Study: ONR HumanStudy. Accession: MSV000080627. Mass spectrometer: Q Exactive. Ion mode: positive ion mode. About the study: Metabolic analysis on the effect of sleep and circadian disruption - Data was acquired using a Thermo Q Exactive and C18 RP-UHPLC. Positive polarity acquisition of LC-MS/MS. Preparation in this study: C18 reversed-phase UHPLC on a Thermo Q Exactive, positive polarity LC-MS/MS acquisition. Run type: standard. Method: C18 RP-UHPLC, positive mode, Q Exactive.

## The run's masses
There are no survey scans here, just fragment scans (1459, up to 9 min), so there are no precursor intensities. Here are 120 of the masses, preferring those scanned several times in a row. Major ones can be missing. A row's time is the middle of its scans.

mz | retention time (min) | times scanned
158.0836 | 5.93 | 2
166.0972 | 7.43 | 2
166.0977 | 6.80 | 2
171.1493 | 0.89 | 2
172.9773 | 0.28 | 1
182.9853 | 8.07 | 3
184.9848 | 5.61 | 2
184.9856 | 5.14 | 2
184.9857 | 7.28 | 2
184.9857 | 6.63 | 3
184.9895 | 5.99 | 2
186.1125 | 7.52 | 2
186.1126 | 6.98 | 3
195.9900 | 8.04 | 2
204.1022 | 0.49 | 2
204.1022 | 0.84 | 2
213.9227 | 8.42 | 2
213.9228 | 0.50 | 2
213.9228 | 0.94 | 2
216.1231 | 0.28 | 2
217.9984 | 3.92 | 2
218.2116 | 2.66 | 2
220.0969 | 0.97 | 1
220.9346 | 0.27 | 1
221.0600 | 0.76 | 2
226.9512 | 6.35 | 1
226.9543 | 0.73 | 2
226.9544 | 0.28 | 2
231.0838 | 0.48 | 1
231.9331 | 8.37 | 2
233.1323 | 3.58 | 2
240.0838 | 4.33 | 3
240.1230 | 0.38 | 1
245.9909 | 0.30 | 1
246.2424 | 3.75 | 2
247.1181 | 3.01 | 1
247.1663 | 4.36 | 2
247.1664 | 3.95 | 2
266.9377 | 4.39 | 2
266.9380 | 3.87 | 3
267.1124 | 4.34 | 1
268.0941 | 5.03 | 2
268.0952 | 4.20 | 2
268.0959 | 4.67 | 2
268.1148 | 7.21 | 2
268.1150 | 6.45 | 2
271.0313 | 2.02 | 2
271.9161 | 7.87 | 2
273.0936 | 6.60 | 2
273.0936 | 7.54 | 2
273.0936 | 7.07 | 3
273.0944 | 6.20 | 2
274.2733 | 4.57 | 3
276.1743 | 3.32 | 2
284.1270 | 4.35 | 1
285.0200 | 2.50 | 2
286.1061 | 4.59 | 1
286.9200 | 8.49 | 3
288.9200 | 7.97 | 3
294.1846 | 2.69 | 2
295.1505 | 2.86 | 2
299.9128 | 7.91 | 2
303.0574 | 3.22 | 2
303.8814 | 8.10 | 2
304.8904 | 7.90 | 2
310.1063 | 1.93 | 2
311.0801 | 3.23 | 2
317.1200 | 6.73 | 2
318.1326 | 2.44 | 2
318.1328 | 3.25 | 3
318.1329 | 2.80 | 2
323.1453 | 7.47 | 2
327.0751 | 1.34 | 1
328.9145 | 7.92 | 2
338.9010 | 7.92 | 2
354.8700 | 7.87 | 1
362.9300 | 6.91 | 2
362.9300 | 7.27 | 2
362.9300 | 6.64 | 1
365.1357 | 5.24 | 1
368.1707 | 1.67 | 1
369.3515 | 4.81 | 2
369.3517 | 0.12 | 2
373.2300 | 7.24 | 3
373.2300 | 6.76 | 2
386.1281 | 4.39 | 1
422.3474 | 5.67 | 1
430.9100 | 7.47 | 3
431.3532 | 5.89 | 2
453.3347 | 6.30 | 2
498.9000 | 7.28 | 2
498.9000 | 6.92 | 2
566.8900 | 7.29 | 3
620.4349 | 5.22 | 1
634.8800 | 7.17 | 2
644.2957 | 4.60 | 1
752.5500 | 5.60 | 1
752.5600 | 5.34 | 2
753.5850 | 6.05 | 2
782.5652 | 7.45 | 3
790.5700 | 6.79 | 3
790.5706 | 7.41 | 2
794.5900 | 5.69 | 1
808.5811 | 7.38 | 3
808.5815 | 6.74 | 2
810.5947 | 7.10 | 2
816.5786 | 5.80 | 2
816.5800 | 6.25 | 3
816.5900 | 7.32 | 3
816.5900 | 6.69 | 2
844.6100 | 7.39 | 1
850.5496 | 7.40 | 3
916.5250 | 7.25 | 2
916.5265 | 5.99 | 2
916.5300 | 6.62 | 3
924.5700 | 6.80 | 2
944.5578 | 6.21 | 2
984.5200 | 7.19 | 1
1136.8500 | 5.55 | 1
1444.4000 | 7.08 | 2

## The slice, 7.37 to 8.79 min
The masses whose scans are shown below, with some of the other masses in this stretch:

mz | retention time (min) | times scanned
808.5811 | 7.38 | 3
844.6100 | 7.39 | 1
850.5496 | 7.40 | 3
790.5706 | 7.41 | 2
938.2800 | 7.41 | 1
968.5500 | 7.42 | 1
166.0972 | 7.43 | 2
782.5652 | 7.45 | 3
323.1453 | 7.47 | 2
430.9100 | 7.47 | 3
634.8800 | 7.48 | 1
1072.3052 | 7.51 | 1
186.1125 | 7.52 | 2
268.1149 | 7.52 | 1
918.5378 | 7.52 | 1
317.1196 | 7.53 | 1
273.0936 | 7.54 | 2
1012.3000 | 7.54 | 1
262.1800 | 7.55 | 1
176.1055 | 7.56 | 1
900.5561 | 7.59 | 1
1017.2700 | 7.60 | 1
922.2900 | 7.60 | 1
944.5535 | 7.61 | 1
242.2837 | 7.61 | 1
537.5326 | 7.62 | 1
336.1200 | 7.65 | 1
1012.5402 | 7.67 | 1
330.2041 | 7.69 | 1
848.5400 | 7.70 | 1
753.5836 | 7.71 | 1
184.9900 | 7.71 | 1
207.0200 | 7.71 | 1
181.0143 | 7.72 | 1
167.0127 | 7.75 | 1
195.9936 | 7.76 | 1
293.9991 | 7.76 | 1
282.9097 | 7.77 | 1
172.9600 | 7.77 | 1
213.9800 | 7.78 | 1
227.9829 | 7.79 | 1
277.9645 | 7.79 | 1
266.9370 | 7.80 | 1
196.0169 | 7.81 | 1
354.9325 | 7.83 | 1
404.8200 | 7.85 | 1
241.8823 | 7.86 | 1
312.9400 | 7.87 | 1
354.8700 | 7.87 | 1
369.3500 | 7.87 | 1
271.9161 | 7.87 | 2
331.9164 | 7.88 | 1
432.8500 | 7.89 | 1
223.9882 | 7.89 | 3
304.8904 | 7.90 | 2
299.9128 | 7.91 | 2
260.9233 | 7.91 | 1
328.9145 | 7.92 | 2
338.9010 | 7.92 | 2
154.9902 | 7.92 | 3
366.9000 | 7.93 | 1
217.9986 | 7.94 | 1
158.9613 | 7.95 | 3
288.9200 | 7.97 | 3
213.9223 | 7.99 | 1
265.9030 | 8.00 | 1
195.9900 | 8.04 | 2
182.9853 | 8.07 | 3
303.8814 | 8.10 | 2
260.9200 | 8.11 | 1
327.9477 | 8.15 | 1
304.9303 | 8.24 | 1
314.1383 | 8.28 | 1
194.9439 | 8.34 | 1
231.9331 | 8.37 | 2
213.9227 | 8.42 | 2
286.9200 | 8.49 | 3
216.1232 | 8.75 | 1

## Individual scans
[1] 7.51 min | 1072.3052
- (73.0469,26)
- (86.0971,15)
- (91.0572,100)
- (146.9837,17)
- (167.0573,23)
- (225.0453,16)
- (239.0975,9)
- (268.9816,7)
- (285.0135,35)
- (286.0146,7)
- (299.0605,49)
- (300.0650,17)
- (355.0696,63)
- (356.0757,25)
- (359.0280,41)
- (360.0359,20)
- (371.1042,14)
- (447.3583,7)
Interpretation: Likely siloxane background ion. Estimated probability 0.95.

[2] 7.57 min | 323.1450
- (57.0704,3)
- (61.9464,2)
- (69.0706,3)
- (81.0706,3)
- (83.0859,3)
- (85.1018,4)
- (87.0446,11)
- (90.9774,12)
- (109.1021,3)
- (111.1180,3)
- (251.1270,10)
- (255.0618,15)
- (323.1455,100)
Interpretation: No formula scored well. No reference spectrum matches.

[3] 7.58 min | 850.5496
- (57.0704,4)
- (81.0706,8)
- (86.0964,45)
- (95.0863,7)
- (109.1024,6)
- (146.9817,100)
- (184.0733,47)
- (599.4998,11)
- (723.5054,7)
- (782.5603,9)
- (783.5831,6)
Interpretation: No formula scored well. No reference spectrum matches.

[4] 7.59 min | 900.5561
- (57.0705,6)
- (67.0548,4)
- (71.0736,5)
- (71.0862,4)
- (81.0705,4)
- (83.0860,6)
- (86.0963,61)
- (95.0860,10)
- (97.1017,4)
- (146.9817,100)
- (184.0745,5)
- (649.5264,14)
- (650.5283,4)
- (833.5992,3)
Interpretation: No formula scored well. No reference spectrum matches.

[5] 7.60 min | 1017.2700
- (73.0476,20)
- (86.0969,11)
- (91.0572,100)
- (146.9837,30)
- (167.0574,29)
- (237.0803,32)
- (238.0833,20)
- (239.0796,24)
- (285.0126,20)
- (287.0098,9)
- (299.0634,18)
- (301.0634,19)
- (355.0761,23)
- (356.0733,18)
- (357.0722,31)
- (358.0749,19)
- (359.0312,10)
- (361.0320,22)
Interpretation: No formula scored well. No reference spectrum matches.

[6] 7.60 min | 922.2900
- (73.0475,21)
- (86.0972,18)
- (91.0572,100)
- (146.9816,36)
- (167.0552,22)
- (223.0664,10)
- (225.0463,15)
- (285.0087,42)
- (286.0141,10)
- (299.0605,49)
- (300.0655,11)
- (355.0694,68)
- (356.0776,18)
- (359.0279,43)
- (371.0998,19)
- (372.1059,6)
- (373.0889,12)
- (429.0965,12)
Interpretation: Likely siloxane background ion. Estimated probability 0.95.

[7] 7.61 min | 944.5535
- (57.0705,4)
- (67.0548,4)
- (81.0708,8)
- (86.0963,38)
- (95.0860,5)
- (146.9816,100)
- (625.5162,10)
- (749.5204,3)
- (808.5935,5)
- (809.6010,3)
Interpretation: No formula scored well. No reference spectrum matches.

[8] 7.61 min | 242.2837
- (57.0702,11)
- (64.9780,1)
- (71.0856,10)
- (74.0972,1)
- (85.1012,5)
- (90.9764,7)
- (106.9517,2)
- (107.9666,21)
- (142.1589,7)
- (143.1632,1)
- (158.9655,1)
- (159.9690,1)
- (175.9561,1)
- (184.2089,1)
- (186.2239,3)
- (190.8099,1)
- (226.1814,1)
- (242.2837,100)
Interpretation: The ion is C16H36N+.

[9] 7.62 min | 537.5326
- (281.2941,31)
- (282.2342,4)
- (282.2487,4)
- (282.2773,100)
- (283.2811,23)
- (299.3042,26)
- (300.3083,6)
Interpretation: Tentatively N-[2-(hexadecanoylamino)ethyl]hexadecanamide, CCCCCCCCCCCCCCCC(=O)NCCNC(=O)CCCCCCCCCCCCCCC or a related isomer (C34H68N2O2, [M+H]+). Estimated probability 0.68. Likely class: Fatty Acyls.
Peaks: 299.3042 = C18H39N2O+ | 282.2773 = C18H36NO+ | 281.2941 = C18H37N2+

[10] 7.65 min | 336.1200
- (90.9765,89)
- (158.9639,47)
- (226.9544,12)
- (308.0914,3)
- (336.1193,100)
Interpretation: The ion is C18H19NNaO4+. This ion alone may not settle the call. Much of the strong signal is not assigned to this ion.

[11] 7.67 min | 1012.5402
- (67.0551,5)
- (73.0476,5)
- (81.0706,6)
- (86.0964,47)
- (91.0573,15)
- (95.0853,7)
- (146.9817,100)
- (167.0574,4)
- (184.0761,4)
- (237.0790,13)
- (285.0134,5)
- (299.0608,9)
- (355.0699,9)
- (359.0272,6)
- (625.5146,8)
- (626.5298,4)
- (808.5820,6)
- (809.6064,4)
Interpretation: Likely siloxane background ion. This scan alone may not settle the call. Estimated probability 0.81.

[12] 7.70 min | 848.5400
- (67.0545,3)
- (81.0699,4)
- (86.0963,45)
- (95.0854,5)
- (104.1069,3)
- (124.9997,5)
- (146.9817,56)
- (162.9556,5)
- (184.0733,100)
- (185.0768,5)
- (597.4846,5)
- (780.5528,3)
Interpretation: Best ion formula, uncertain: C45H80NNaO10P+. This ion alone may not settle the call. Estimated probability 0.89.
Peaks: 146.9817 = C2H5NaO4P+ | 95.0854 = C7H11+ | 86.0963 = C5H12N+ | 81.0699 = C6H9+

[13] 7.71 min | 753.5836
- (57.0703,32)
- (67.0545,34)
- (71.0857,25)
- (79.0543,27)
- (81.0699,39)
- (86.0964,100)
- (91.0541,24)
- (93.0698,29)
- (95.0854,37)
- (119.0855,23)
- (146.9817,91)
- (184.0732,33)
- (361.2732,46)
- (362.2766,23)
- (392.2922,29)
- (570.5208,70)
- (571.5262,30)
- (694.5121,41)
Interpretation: The ion is C41H83N2NaO6P+. Estimated probability 0.97. Likely class: Sphingolipids. This scan alone may not settle the call.
Peaks: 694.5121 = C38H74NNaO6P+ (loss of C3H9N) | 146.9817 = C2H5NaO4P+ | 119.0855 = C9H11+ | 95.0854 = C7H11+ | 93.0698 = C7H9+ | 91.0541 = C7H7+ | 86.0964 = C5H12N+ | 81.0699 = C6H9+ | 79.0543 = C6H7+ | 71.0857 = C5H11+ | 67.0545 = C5H7+ | 57.0703 = C4H9+

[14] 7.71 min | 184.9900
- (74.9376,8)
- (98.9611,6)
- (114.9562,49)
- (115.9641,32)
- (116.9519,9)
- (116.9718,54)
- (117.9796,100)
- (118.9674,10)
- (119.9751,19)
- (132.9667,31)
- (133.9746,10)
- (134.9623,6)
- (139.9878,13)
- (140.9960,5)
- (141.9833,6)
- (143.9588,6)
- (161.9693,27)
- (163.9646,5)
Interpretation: Likely inorganic or metal-containing ion. Estimated probability 0.80.

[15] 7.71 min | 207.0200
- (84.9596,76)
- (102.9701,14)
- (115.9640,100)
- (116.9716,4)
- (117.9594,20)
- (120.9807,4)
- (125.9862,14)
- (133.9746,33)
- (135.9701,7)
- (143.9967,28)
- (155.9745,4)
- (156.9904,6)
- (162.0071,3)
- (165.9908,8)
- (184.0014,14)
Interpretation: Likely inorganic or metal-containing ion. Estimated probability 0.80.

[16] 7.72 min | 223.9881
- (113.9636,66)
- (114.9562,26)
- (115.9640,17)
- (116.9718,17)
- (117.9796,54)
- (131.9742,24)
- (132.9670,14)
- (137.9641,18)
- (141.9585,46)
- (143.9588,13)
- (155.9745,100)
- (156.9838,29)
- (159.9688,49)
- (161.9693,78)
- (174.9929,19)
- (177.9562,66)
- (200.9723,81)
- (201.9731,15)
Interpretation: Likely inorganic or metal-containing ion. Estimated probability 0.80.

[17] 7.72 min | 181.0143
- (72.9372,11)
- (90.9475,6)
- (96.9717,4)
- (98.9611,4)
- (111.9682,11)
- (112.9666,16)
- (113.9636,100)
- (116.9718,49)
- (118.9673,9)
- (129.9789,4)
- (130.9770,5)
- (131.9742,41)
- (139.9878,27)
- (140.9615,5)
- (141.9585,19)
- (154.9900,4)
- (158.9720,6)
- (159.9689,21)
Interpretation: Likely inorganic or metal-containing ion. Estimated probability 0.80.

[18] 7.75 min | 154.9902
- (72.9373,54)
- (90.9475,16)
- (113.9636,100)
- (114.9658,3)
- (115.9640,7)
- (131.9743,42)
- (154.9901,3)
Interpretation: Likely inorganic or metal-containing ion. Estimated probability 0.80.

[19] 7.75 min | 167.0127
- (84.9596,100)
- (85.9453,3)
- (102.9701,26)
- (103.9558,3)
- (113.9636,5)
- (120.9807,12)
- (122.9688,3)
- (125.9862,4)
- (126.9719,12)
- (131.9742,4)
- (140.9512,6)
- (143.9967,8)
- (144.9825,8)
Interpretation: Likely inorganic or metal-containing ion. Estimated probability 0.80.

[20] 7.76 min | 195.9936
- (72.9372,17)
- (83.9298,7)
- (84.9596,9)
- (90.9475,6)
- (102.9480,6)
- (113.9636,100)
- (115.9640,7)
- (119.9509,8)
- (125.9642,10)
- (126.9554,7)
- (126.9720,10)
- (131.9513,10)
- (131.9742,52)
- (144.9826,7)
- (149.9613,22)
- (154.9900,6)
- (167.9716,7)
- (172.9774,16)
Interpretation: Likely inorganic or metal-containing ion. Estimated probability 0.80.

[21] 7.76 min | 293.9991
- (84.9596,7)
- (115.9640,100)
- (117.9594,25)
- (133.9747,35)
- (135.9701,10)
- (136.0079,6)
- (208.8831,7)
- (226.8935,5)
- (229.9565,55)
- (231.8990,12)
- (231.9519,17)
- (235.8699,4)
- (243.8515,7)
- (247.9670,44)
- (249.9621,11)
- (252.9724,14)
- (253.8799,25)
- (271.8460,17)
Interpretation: Likely inorganic or metal-containing ion. Estimated probability 0.80.

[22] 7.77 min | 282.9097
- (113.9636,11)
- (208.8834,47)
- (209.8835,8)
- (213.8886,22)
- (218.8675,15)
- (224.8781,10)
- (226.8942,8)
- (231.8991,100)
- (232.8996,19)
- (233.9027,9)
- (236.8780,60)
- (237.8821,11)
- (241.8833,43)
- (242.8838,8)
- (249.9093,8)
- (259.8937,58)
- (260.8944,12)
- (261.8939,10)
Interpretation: Likely inorganic or metal-containing ion. Estimated probability 0.80.

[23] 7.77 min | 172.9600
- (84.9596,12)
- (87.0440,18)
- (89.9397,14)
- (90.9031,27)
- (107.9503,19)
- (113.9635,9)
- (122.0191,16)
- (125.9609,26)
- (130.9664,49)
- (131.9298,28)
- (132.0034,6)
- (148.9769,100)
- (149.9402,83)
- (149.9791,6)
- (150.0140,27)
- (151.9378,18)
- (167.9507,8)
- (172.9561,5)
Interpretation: Likely inorganic or metal-containing ion. Estimated probability 0.80.

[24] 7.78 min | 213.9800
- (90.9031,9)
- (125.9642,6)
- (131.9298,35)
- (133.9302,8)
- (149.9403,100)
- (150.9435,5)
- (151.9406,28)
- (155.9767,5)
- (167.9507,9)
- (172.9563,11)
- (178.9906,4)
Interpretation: Likely inorganic or metal-containing ion. Estimated probability 0.80.

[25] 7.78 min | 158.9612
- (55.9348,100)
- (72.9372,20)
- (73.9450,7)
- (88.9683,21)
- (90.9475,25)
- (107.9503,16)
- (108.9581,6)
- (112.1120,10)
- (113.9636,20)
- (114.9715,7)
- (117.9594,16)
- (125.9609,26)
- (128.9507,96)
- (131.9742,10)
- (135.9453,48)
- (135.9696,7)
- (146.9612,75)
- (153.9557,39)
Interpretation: Likely inorganic or metal-containing ion. Estimated probability 0.80.

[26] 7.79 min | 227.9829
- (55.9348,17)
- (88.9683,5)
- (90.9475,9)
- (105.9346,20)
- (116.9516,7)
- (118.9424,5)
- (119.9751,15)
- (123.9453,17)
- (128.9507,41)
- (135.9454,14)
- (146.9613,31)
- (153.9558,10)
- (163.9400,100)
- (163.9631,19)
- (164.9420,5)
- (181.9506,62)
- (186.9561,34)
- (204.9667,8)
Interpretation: Likely inorganic or metal-containing ion. Estimated probability 0.80.

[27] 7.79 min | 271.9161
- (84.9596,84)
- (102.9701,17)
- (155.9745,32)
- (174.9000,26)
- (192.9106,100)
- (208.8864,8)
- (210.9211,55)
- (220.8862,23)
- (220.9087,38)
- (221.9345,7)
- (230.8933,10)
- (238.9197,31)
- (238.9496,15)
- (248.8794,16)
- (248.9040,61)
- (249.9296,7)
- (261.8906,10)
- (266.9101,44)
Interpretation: Likely inorganic or metal-containing ion. Estimated probability 0.80.

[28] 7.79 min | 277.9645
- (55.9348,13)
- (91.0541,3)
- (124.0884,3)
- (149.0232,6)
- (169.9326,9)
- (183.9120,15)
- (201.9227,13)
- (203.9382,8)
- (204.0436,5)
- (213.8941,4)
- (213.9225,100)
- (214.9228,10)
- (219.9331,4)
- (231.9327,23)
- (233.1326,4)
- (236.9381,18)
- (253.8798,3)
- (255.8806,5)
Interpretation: Likely inorganic or metal-containing ion. Estimated probability 0.80.

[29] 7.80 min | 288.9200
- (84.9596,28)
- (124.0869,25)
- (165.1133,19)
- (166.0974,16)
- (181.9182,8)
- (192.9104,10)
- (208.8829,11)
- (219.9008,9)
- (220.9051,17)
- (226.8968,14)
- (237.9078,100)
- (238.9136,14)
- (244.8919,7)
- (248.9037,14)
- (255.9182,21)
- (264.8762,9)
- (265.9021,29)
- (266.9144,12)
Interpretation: Likely inorganic or metal-containing ion. Estimated probability 0.80.

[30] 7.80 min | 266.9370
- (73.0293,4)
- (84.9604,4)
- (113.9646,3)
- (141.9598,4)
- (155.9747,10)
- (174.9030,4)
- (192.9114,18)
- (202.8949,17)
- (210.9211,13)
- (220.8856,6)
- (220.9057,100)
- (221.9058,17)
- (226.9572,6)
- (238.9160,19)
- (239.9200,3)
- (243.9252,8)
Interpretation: Likely inorganic or metal-containing ion. Estimated probability 0.80.

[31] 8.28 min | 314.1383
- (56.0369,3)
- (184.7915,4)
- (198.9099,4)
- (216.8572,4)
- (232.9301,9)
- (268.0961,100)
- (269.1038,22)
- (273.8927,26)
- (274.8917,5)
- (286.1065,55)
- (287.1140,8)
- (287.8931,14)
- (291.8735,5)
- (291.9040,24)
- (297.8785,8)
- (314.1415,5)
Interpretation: Tentatively Coumarin 314, CCOC(=O)c1cc2cc3c4c(c2oc1=O)CCCN4CCC3 or a related isomer (C18H19NO4, [M+H]+). Estimated probability 0.57.
Ranked candidates for C18H19NO4 [M+H]+: Coumarin 314, CCOC(=O)c1cc2cc3c4c(c2oc1=O)CCCN4CCC3 (0.42) | something else (0.58)
Peaks: 314.1415 = C18H20NO4+ (precursor) | 286.1065 = C16H16NO4+ (loss of C2H4) | 268.0961 = C16H14NO3+ (loss of C2H6O)

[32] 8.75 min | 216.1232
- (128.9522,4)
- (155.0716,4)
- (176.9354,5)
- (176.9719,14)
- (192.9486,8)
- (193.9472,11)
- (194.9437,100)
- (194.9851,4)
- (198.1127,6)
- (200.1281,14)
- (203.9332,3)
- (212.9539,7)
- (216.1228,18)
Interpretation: Best ion formula, uncertain: C10H18NO4+. The call may need more than this one scan. Much of the strong signal is not assigned to this ion.

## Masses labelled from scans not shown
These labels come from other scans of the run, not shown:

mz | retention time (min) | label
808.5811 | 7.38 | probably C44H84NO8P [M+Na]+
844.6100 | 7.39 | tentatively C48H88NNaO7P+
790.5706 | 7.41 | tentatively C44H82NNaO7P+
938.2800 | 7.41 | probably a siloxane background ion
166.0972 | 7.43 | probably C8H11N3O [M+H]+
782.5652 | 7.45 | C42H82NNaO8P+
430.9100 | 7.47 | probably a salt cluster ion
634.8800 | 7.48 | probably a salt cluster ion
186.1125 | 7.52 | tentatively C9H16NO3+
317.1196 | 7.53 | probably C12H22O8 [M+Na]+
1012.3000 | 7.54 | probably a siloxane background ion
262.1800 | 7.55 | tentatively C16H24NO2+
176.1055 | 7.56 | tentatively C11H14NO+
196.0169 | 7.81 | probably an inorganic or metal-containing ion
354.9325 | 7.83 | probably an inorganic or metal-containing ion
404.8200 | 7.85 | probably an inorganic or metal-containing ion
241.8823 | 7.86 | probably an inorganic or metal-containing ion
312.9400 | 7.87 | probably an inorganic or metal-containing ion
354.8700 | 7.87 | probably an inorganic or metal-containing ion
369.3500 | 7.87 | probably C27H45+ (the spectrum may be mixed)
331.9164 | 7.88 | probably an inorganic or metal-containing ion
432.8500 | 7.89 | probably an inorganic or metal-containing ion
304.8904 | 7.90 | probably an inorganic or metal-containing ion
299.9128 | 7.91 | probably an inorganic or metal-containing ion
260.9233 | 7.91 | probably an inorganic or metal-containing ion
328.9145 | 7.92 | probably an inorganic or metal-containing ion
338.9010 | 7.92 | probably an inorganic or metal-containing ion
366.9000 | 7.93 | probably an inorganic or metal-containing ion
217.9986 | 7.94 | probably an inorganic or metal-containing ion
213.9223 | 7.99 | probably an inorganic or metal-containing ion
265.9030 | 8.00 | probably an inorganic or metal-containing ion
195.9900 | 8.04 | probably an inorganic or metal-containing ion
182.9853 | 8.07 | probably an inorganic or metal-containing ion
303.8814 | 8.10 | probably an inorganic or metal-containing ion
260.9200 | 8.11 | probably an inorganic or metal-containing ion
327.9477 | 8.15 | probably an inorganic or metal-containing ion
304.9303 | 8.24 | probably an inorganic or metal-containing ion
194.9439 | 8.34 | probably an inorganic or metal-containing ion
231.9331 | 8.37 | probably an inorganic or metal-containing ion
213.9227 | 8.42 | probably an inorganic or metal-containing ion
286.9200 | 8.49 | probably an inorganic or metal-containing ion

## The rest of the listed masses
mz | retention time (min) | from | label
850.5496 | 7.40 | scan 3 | unlabelled
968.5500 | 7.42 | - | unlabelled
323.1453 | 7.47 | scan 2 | unlabelled
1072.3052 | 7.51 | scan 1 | probably a siloxane background ion
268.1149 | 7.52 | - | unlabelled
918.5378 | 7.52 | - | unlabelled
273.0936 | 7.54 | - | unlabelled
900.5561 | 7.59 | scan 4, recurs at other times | unlabelled (perhaps background, or a peak's tail)
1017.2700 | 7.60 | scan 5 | unlabelled
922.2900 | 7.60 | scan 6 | probably a siloxane background ion
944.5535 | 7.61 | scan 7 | unlabelled
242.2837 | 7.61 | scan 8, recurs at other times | probably C16H36N+ (perhaps background, or a peak's tail)
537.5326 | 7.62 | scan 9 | tentatively N-[2-(hexadecanoylamino)ethyl]hexadecanamide or an isomer, C34H68N2O2 [M+H]+, usually a lab contaminant
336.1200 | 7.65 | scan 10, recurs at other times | probably C18H19NNaO4+ (the spectrum may be mixed) (perhaps background, or a peak's tail)
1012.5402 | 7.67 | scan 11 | probably a siloxane background ion
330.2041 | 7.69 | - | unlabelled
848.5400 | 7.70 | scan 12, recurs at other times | tentatively C45H80NNaO10P+ (perhaps background, or a peak's tail)
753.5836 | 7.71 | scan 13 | probably C41H83N2NaO6P+
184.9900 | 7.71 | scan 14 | probably an inorganic or metal-containing ion
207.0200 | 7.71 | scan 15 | probably an inorganic or metal-containing ion
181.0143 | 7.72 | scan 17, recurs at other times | probably an inorganic or metal-containing ion (perhaps background, or a peak's tail)
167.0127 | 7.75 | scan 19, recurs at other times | probably an inorganic or metal-containing ion (perhaps background, or a peak's tail)
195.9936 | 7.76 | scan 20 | probably an inorganic or metal-containing ion
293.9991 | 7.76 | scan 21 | probably an inorganic or metal-containing ion
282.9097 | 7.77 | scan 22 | probably an inorganic or metal-containing ion
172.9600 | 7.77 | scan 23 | probably an inorganic or metal-containing ion
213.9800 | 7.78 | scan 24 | probably an inorganic or metal-containing ion
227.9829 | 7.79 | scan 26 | probably an inorganic or metal-containing ion
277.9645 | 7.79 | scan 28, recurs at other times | probably an inorganic or metal-containing ion (perhaps background, or a peak's tail)
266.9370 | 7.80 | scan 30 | probably an inorganic or metal-containing ion
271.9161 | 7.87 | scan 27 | probably an inorganic or metal-containing ion
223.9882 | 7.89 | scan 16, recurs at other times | probably an inorganic or metal-containing ion (perhaps background, or a peak's tail)
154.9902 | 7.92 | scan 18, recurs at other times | probably an inorganic or metal-containing ion (perhaps background, or a peak's tail)
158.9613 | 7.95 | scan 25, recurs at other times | probably an inorganic or metal-containing ion (perhaps background, or a peak's tail)
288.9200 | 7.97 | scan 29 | probably an inorganic or metal-containing ion
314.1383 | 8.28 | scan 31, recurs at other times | tentatively Coumarin 314 or an isomer, C18H19NO4 [M+H]+, usually a lab contaminant (perhaps background, or a peak's tail)
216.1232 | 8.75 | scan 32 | tentatively C10H18NO4+ (the spectrum may be mixed)